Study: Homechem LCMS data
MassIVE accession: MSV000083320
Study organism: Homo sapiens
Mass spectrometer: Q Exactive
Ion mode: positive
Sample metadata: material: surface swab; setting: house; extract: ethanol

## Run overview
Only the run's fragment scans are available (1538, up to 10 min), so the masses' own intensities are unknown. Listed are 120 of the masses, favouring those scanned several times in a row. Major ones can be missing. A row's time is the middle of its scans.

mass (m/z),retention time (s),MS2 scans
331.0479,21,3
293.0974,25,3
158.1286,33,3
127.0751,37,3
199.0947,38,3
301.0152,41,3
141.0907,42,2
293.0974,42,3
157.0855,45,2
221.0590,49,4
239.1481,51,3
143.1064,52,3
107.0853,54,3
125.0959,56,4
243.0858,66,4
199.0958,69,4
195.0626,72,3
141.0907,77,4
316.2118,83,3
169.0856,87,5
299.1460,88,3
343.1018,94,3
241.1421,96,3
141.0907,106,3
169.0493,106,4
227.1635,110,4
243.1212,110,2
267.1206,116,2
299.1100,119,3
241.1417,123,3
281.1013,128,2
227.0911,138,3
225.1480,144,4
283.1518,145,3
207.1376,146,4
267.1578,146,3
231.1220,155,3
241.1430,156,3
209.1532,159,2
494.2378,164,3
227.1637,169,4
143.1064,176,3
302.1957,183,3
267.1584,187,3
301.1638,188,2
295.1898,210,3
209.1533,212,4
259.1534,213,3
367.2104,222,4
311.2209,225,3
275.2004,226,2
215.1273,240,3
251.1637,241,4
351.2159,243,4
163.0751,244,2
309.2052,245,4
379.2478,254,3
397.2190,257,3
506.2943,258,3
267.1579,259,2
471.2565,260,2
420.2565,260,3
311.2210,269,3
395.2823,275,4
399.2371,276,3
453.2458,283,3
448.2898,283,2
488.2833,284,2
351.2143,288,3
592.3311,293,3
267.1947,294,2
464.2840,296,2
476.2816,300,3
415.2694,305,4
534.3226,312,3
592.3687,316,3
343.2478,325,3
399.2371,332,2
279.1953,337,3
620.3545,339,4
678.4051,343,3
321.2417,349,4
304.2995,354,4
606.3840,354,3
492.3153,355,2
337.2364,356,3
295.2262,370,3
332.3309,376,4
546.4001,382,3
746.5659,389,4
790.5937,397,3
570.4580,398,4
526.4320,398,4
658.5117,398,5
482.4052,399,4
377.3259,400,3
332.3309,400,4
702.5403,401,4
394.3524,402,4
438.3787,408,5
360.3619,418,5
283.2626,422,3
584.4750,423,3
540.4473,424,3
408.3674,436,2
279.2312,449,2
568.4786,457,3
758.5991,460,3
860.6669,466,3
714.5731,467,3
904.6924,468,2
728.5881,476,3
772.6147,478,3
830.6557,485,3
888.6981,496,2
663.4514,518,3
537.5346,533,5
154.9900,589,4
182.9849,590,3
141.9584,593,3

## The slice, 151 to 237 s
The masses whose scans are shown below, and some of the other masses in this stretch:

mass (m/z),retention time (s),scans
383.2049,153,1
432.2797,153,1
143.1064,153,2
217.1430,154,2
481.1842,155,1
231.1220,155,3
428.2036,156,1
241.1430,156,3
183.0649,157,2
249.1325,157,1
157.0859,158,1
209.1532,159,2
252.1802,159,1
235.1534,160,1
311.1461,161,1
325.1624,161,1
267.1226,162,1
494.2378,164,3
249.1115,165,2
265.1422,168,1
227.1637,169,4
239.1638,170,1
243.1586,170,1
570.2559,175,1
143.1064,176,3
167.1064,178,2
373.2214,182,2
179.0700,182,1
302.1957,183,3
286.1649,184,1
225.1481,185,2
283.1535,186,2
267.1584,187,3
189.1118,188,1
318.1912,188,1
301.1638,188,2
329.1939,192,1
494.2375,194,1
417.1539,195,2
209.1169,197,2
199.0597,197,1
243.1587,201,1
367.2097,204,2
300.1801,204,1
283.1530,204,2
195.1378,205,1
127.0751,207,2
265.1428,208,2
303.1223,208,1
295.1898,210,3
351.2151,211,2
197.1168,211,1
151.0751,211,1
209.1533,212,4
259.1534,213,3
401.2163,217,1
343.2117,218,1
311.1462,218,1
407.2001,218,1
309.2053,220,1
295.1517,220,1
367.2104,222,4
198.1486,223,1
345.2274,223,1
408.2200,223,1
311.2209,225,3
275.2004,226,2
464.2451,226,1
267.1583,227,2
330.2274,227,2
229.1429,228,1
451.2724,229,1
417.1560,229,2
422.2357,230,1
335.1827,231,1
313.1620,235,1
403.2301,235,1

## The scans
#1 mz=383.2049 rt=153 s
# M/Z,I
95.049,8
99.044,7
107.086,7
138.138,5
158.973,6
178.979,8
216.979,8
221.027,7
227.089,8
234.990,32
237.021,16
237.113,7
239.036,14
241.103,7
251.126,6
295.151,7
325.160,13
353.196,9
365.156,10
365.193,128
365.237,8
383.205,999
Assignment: Likely formula C18H32O7 ([M+Na]+, ion C18H32NaO7+). This scan alone may not settle the call. Confidence 0.73.
Annotated peaks:
  95.049 C6H7O+
  99.044 C5H7O2+
  107.086 C8H11+
  227.089 C9H16NaO5+
  241.103 C10H18NaO5+
  295.151 C14H24NaO5+ (loss of C4H8O2)
  365.193 C18H30NaO6+ (loss of H2O)
  383.205 C18H32NaO7+ (precursor)

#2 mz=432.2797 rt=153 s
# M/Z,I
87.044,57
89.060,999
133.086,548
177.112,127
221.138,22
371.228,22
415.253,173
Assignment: [M+NH4]+ of C18H38O10, probably Nonaethylene glycol, OCCOCCOCCOCCOCCOCCOCCOCCOCCO. Confidence 0.88.
Possible structures for C18H38O10 [M+NH4]+ (probability):
  Nonaethylene glycol, OCCOCCOCCOCCOCCOCCOCCOCCOCCO 88%
  something else 12%
Annotated peaks:
  87.044 C4H7O2+
  89.060 C4H9O2+
  133.086 C6H13O3+
  177.112 C8H17O4+
  415.253 C18H39O10+ (loss of NH3)

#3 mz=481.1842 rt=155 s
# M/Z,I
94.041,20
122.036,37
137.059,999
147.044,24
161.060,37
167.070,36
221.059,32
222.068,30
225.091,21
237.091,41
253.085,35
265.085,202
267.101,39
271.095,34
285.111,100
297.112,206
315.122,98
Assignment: Ion formula probably C27H29O8+. Confidence 0.86.
Annotated peaks:
  137.059 C8H9O2+
  237.091 C16H13O2+
  265.085 C17H13O3+
  285.111 C17H17O4+
  297.112 C18H17O4+
  315.122 C18H19O5+

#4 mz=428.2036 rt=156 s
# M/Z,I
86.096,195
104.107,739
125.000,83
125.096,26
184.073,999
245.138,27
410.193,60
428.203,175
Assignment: Probably LPC 9:1;O2, C17H34NO9P, as [M+H]+. Confidence 0.78.
Annotated peaks:
  86.096 C5H12N+
  104.107 C5H14NO+
  125.000 C2H6O4P+
  184.073 C5H15NO4P+
  410.193 C17H33NO8P+ (loss of H2O)
  428.203 C17H35NO9P+ (precursor)

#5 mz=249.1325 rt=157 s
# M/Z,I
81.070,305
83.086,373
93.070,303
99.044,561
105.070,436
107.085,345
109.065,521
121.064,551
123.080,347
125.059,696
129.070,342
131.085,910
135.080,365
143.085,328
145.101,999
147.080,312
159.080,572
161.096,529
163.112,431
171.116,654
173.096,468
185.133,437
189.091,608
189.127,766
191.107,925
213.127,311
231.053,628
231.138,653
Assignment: Ion formula probably C11H21O6+. This scan alone may not settle the call.

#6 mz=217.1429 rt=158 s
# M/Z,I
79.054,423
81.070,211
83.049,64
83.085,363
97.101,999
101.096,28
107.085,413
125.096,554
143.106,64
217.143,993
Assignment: A weak lead: MG 8:0;O, C11H22O5, [M+H-H2O]+. Confidence 0.70.
Annotated peaks:
  79.054 C6H7+
  81.070 C6H9+
  83.049 C5H7O+
  83.085 C6H11+
  97.101 C7H13+
  107.085 C8H11+
  143.106 C8H15O2+ (loss of C3H6O2)
  217.143 C11H21O4+ (precursor)

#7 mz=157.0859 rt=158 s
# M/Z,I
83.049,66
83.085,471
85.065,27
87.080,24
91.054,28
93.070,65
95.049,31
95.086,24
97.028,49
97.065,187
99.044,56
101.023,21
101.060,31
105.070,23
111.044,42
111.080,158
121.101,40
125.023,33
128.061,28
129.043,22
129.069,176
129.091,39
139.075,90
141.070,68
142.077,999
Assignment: Composition C8H13O3+; not identified further. May be an in-source fragment.

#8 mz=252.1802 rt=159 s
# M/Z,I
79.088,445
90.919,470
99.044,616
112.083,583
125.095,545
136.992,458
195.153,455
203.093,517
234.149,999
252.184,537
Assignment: Ion formula probably C11H26NO5+. Another ion of the same compound would help confirm this.

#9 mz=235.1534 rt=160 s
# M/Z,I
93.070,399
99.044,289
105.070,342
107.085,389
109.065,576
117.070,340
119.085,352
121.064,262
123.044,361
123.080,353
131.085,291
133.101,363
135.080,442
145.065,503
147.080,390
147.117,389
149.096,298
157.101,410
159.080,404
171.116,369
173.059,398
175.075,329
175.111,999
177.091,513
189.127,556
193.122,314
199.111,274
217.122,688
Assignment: Composition C11H23O5+; not identified further. This scan alone may not settle the call. Confidence 0.91.
Annotated peaks:
  93.070 C7H9+
  99.044 C5H7O2+
  105.070 C8H9+
  107.085 C8H11+
  109.065 C7H9O+
  117.070 C9H9+
  119.085 C9H11+
  121.064 C8H9O+
  123.044 C7H7O2+
  123.080 C8H11O+
  131.085 C10H11+
  133.101 C10H13+
  147.080 C10H11O+
  149.096 C10H13O+

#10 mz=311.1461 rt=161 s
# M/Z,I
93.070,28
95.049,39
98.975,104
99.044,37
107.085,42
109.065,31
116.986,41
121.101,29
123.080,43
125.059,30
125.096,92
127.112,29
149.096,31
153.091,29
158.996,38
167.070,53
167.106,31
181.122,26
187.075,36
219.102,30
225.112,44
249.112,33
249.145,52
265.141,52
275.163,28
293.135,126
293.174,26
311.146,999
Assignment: Likely formula C14H24O6 ([M+Na]+, ion C14H24NaO6+). This scan alone may not settle the call. Confidence 0.88.
Possible structures for C14H24O6 [M+Na]+ (probability):
  3,10-dihydroxy-4,9-dimethyldodec-6-enedioic acid, CC(CC=CCC(C)C(O)CC(=O)O)C(O)CC(=O)O 22%
  something else 78%
Annotated peaks:
  93.070 C7H9+
  95.049 C6H7O+
  99.044 C5H7O2+
  107.085 C8H11+
  109.065 C7H9O+
  121.101 C9H13+
  123.080 C8H11O+
  125.059 C7H9O2+
  127.112 C8H15O+
  149.096 C10H13O+
  153.091 C9H13O2+
  167.070 C9H11O3+
  167.106 C10H15O2+
  181.122 C11H17O2+
  187.075 C12H11O2+
  219.102 C13H15O3+
  225.112 C12H17O4+
  265.141 C13H22NaO4+ (loss of CH2O2)
  293.135 C14H22NaO5+ (loss of H2O)
  311.146 C14H24NaO6+ (precursor)

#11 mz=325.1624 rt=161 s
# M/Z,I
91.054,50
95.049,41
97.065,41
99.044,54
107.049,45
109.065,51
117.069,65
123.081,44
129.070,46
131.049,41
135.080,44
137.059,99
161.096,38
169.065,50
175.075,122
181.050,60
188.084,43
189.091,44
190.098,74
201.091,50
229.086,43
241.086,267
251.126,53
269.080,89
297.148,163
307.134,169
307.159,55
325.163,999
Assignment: Ion formula probably C15H26NaO6+. This scan alone may not settle the call. Confidence 0.69.
Annotated peaks:
  91.054 C7H7+
  95.049 C6H7O+
  97.065 C6H9O+
  99.044 C5H7O2+
  107.049 C7H7O+
  109.065 C7H9O+
  117.069 C9H9+
  123.081 C8H11O+
  129.070 C10H9+
  131.049 C9H7O+
  137.059 C8H9O2+
  161.096 C11H13O+
  169.065 C12H9O+
  175.075 C11H11O2+
  188.084 C12H12O2+•
  189.091 C12H13O2+
  190.098 C12H14O2+•
  201.091 C13H13O2+
  251.126 C14H19O4+
  325.163 C15H26NaO6+ (precursor)

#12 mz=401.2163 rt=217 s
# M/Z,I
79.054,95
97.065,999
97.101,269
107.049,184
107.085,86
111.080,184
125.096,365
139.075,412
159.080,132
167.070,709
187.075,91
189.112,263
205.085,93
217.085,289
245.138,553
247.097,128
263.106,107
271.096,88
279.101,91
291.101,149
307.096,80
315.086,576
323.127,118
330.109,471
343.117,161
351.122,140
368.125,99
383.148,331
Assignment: Fragments with one fitting formula: 111.080 C7H11O+, 107.085 C8H11+, 107.049 C7H7O+, 97.101 C7H13+, 97.065 C6H9O+, 79.054 C6H7+.

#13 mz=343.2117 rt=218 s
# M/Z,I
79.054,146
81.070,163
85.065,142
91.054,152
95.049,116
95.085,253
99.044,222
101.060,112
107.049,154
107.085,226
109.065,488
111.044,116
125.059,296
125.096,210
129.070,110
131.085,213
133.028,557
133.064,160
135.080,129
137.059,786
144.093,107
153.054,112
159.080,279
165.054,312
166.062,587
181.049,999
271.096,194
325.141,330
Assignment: Ion formula probably C18H31O6+. Another ion of the same compound would help confirm this. Confidence 0.72.
Annotated peaks:
  79.054 C6H7+
  81.070 C6H9+
  85.065 C5H9O+
  91.054 C7H7+
  95.049 C6H7O+
  95.085 C7H11+
  99.044 C5H7O2+
  101.060 C5H9O2+
  107.049 C7H7O+
  107.085 C8H11+
  109.065 C7H9O+
  111.044 C6H7O2+
  125.059 C7H9O2+
  129.070 C10H9+
  131.085 C10H11+
  133.028 C8H5O2+
  133.064 C9H9O+
  137.059 C8H9O2+
  144.093 C11H12+•
  153.054 C8H9O3+
  159.080 C11H11O+
  165.054 C9H9O3+
  166.062 C9H10O3+•
  181.049 C9H9O4+

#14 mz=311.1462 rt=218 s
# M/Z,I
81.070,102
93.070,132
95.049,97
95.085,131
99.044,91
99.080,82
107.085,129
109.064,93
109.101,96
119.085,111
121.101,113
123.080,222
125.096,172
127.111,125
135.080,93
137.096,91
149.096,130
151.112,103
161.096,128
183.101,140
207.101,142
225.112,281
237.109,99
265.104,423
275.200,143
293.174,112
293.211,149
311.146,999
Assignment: Ion formula probably C14H24NaO6+. Another ion of the same compound would help confirm this. Confidence 0.68.
Annotated peaks:
  81.070 C6H9+
  93.070 C7H9+
  95.049 C6H7O+
  95.085 C7H11+
  99.044 C5H7O2+
  99.080 C6H11O+
  107.085 C8H11+
  109.064 C7H9O+
  109.101 C8H13+
  119.085 C9H11+
  121.101 C9H13+
  123.080 C8H11O+
  127.111 C8H15O+
  137.096 C9H13O+
  149.096 C10H13O+
  151.112 C10H15O+
  161.096 C11H13O+
  183.101 C10H15O3+
  207.101 C12H15O3+
  225.112 C12H17O4+
  237.109 C11H18NaO4+ (loss of C3H6O2)
  265.104 C12H18NaO5+ (loss of C2H6O)
  311.146 C14H24NaO6+ (precursor)

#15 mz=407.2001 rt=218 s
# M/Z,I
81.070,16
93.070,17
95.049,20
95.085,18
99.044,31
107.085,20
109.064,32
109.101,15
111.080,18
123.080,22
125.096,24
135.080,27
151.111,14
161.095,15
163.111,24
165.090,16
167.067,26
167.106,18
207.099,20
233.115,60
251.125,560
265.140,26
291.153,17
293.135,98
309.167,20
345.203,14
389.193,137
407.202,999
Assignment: Fragments with one fitting formula: 109.064 C7H9O+, 99.044 C5H7O2+.

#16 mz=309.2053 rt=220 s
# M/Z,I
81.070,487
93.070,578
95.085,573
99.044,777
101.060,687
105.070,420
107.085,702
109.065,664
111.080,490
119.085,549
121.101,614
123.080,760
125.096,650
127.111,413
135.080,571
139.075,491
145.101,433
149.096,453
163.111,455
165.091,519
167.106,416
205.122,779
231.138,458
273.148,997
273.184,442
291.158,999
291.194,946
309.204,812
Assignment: Ion formula probably C18H29O4+. Confidence 0.77.
Annotated peaks:
  81.070 C6H9+
  93.070 C7H9+
  95.085 C7H11+
  99.044 C5H7O2+
  101.060 C5H9O2+
  105.070 C8H9+
  107.085 C8H11+
  109.065 C7H9O+
  111.080 C7H11O+
  119.085 C9H11+
  121.101 C9H13+
  123.080 C8H11O+
  127.111 C8H15O+
  139.075 C8H11O2+
  145.101 C11H13+
  149.096 C10H13O+
  163.111 C11H15O+
  165.091 C10H13O2+
  167.106 C10H15O2+
  205.122 C13H17O2+
  231.138 C15H19O2+
  273.184 C18H25O2+ (loss of 2 H2O)
  291.194 C18H27O3+ (loss of H2O)
  309.204 C18H29O4+ (precursor)

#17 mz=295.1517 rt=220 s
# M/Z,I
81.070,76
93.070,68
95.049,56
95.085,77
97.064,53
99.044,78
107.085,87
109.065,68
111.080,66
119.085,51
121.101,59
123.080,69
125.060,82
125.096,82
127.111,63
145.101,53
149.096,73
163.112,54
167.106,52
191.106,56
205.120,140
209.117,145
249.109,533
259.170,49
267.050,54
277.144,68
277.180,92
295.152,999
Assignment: Ion formula probably C14H24NaO5+. Another ion of the same compound would help confirm this. Confidence 0.87.
Annotated peaks:
  81.070 C6H9+
  93.070 C7H9+
  95.049 C6H7O+
  95.085 C7H11+
  97.064 C6H9O+
  99.044 C5H7O2+
  107.085 C8H11+
  109.065 C7H9O+
  111.080 C7H11O+
  119.085 C9H11+
  121.101 C9H13+
  123.080 C8H11O+
  125.060 C7H9O2+
  127.111 C8H15O+
  145.101 C11H13+
  149.096 C10H13O+
  163.112 C11H15O+
  167.106 C10H15O2+
  191.106 C12H15O2+
  205.120 C11H18NaO2+ (loss of C3H6O3)
  209.117 C12H17O3+
  249.109 C12H18NaO4+ (loss of C2H6O)
  295.152 C14H24NaO5+ (precursor)

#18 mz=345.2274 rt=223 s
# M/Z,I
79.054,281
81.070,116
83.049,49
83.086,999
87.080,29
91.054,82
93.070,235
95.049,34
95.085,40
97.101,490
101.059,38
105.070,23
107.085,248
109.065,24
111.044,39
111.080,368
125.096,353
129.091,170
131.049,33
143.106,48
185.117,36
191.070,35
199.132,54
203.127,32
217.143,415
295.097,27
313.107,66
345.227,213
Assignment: Ion formula probably C18H33O6+.
Annotated peaks:
  79.054 C6H7+
  81.070 C6H9+
  83.049 C5H7O+
  83.086 C6H11+
  91.054 C7H7+
  93.070 C7H9+
  95.085 C7H11+
  97.101 C7H13+
  107.085 C8H11+
  111.080 C7H11O+
  129.091 C7H13O2+
  143.106 C8H15O2+
  199.132 C11H19O3+
  217.143 C11H21O4+
  345.227 C18H33O6+ (precursor)

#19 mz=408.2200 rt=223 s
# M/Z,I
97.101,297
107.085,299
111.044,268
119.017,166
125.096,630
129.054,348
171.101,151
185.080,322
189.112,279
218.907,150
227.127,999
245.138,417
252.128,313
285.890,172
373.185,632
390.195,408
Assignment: Ion formula probably C18H34NO9+.
Annotated peaks:
  97.101 C7H13+
  107.085 C8H11+
  111.044 C6H7O2+
  129.054 C6H9O3+
  171.101 C9H15O3+
  185.080 C9H13O4+
  189.112 C9H17O4+
  227.127 C12H19O4+
  245.138 C12H21O5+
  373.185 C18H29O8+ (loss of H2O + NH3)

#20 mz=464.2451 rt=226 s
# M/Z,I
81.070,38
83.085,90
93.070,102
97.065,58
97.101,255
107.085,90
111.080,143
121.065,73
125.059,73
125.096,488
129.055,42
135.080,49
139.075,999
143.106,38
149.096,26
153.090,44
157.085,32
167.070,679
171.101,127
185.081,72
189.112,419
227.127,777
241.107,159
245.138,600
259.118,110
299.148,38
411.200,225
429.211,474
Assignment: Fragments with one fitting formula: 125.059 C7H9O2+, 121.065 C8H9O+, 111.080 C7H11O+, 107.085 C8H11+, 97.101 C7H13+, 97.065 C6H9O+, 93.070 C7H9+, 83.085 C6H11+. Tentative formulas, best first: C25H38NO5S+, score 0.29.

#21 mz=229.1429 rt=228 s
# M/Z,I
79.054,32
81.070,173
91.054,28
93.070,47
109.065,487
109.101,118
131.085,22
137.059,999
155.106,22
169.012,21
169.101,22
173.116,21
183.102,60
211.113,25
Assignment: Likely formula C12H20O4 ([M+H]+, ion C12H21O4+). Some main peaks are unassigned, so the spectrum may be mixed.

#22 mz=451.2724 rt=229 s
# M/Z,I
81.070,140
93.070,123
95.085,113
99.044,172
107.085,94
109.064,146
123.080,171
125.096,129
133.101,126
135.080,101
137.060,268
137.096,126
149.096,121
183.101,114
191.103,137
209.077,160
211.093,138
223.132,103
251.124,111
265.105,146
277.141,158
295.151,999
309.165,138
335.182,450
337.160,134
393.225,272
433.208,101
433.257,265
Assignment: Fragments with one fitting formula: 149.096 C10H13O+, 137.096 C9H13O+, 137.060 C8H9O2+, 133.101 C10H13+, 123.080 C8H11O+, 109.064 C7H9O+, 107.085 C8H11+, 99.044 C5H7O2+, 95.085 C7H11+, 93.070 C7H9+, 81.070 C6H9+.

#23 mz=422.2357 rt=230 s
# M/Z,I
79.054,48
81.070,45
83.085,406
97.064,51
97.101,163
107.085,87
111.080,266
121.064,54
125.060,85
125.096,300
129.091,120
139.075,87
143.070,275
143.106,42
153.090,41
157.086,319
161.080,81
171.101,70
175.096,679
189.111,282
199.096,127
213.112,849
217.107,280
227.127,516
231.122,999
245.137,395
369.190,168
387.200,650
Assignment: Ion formula probably C19H36NO9+.
Annotated peaks:
  79.054 C6H7+
  81.070 C6H9+
  83.085 C6H11+
  97.064 C6H9O+
  97.101 C7H13+
  107.085 C8H11+
  111.080 C7H11O+
  121.064 C8H9O+
  125.060 C7H9O2+
  129.091 C7H13O2+
  139.075 C8H11O2+
  143.070 C7H11O3+
  143.106 C8H15O2+
  153.090 C9H13O2+
  157.086 C8H13O3+
  161.080 C7H13O4+
  171.101 C9H15O3+
  175.096 C8H15O4+
  189.111 C9H17O4+
  199.096 C10H15O4+
  213.112 C11H17O4+
  217.107 C10H17O5+
  227.127 C12H19O4+
  231.122 C11H19O5+
  245.137 C12H21O5+
  369.190 C19H29O7+ (loss of 2 H2O + NH3)
  387.200 C19H31O8+ (loss of H2O + NH3)

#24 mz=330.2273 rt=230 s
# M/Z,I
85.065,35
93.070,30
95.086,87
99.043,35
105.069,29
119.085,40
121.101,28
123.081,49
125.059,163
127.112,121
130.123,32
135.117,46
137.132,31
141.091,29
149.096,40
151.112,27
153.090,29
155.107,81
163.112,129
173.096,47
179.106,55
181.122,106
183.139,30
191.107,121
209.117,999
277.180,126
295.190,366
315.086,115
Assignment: Likely formula C17H28O5 ([M+NH4]+, ion C17H32NO5+). Some main peaks are unassigned, so the spectrum may be mixed.

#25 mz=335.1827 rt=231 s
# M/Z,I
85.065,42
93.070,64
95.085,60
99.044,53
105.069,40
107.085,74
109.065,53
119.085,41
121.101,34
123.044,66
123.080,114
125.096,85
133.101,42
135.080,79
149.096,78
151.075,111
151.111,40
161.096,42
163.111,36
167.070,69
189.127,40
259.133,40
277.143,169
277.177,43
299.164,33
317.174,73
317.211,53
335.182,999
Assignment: Elutes with scan 24, and together they fit one molecule, C17H28O5, as [M+NH4]+ there and [M+Na]+ here. The ion is then C17H28NaO5+.
Annotated peaks:
  85.065 C5H9O+
  93.070 C7H9+
  95.085 C7H11+
  99.044 C5H7O2+
  105.069 C8H9+
  107.085 C8H11+
  109.065 C7H9O+
  119.085 C9H11+
  121.101 C9H13+
  123.044 C7H7O2+
  123.080 C8H11O+
  133.101 C10H13+
  149.096 C10H13O+
  151.075 C9H11O2+
  151.111 C10H15O+
  161.096 C11H13O+
  163.111 C11H15O+
  167.070 C9H11O3+
  189.127 C13H17O+
  277.177 C15H26NaO3+ (loss of C2H2O2)
  335.182 C17H28NaO5+ (precursor)

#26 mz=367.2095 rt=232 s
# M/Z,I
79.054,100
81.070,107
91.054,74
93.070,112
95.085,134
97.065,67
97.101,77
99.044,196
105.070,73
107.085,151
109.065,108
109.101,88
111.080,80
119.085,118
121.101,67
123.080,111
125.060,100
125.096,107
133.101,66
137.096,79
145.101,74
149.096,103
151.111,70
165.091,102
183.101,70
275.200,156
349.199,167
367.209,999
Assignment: Losses from the precursor: H2O to 349.199. Fragments with one fitting formula: 165.091 C10H13O2+, 151.111 C10H15O+, 149.096 C10H13O+, 145.101 C11H13+, 137.096 C9H13O+, 133.101 C10H13+, 125.060 C7H9O2+, 123.080 C8H11O+, 121.101 C9H13+, 119.085 C9H11+, 111.080 C7H11O+, 109.101 C8H13+, 109.065 C7H9O+, 107.085 C8H11+, 105.070 C8H9+, 99.044 C5H7O2+, 97.101 C7H13+, 97.065 C6H9O+, 95.085 C7H11+, 93.070 C7H9+, 91.054 C7H7+, 81.070 C6H9+, 79.054 C6H7+. Tentative formulas, best first: C18H32NaO6+, score 0.10.

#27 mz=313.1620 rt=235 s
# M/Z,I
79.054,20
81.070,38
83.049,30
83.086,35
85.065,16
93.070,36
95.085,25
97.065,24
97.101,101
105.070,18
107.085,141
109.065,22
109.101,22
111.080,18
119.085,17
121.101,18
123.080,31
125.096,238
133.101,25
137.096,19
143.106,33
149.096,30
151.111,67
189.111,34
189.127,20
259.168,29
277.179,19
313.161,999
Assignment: Fragments with one fitting formula: 151.111 C10H15O+, 149.096 C10H13O+, 143.106 C8H15O2+, 137.096 C9H13O+, 133.101 C10H13+, 123.080 C8H11O+, 121.101 C9H13+, 119.085 C9H11+, 111.080 C7H11O+, 109.101 C8H13+, 109.065 C7H9O+, 107.085 C8H11+, 105.070 C8H9+, 97.101 C7H13+, 97.065 C6H9O+, 95.085 C7H11+, 93.070 C7H9+, 85.065 C5H9O+, 83.086 C6H11+, 83.049 C5H7O+, 81.070 C6H9+, 79.054 C6H7+. Tentative formulas, best first: C14H26NaO6+, score 0.09.

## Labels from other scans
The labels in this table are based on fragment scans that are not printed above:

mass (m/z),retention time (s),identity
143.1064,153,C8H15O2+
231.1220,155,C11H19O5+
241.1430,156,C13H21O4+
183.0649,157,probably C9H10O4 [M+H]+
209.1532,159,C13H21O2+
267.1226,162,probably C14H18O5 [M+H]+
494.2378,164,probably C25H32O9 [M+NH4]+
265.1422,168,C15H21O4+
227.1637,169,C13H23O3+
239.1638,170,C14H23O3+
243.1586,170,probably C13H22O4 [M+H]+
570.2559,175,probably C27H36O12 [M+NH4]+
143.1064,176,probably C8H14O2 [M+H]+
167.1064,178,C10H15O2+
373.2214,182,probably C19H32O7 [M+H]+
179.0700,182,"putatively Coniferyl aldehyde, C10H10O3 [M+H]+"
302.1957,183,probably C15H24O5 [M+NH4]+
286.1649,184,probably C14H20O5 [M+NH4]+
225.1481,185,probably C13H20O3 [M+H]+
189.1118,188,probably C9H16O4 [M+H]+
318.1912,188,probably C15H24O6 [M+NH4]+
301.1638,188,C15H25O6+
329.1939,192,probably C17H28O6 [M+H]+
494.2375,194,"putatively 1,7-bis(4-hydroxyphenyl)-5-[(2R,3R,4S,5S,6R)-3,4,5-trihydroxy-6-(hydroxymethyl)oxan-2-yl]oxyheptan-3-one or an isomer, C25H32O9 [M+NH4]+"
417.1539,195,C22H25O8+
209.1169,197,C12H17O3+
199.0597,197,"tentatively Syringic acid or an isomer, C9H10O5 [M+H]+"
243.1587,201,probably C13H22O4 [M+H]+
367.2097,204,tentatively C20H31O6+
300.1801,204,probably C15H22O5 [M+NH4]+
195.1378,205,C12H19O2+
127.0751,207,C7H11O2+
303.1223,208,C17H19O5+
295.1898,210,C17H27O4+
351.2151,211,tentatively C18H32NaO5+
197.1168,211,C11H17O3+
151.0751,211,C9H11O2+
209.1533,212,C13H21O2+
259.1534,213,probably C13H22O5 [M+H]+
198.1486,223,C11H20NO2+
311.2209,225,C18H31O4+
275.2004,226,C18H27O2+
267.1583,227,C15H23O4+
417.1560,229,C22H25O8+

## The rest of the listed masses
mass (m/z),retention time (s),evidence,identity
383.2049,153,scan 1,probably C18H32O7 [M+Na]+
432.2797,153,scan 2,"likely Nonaethylene glycol, C18H38O10 [M+NH4]+, usually a lab contaminant"
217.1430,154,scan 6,"tentatively MG 8:0;O, C11H22O5 [M+H-H2O]+"
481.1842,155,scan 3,tentatively C27H29O8+
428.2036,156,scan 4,"likely LPC 9:1;O2, C17H34NO9P [M+H]+"
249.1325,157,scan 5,tentatively C11H21O6+
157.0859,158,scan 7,probably C8H13O3+
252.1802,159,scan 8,tentatively C11H26NO5+
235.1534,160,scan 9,probably C11H23O5+
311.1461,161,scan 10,probably C14H24O6 [M+Na]+
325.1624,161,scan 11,tentatively C15H26NaO6+
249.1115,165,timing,probably [M+H-H2O]+ of the molecule that gives 267.1226 (C14H18O5)
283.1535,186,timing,probably [M+H-H2O]+ of the molecule that gives 318.1912 (C15H24O6)
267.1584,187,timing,probably [M+H-H2O]+ of the molecule that gives 302.1957 (C15H24O5)
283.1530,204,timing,probably [M+H]+ of the molecule that gives 300.1801 (C15H22O5)
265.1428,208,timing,probably [M+H-H2O]+ of the molecule that gives 300.1801 (C15H22O5)
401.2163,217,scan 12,no label
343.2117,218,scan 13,tentatively C18H31O6+
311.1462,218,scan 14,tentatively C14H24NaO6+
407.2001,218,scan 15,no label
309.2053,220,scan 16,tentatively C18H29O4+
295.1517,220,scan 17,tentatively C14H24NaO5+
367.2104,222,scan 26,no label
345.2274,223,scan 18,tentatively C18H33O6+
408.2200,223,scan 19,tentatively C18H34NO9+
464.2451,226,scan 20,no label
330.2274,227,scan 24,probably C17H28O5 [M+NH4]+ (the spectrum may be mixed)
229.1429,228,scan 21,probably C12H20O4 [M+H]+ (the spectrum may be mixed)
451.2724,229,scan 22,no label
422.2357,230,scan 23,tentatively C19H36NO9+
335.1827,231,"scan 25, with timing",probably [M+Na]+ of the molecule that gives 330.2274 (C17H28O5)
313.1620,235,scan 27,no label
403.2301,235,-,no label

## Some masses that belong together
- At 162 s, 2 masses probably come from one molecule, C14H18O5: 267.1226 [M+H]+ and 249.1115 [M+H-H2O]+.
- At 183 s, 2 masses probably come from one molecule, C15H24O5: 302.1957 [M+NH4]+ and 267.1584 [M+H-H2O]+.
- At 188 s, 2 masses probably come from one molecule, C15H24O6: 318.1912 [M+NH4]+ and 283.1535 [M+H-H2O]+.
- At 204 s, 3 masses probably come from one molecule, C15H22O5: 300.1801 [M+NH4]+, 283.1530 [M+H]+ and 265.1428 [M+H-H2O]+.
- At 227 s, 2 masses probably come from one molecule, C17H28O5: 330.2274 [M+NH4]+ and 335.1827 [M+Na]+.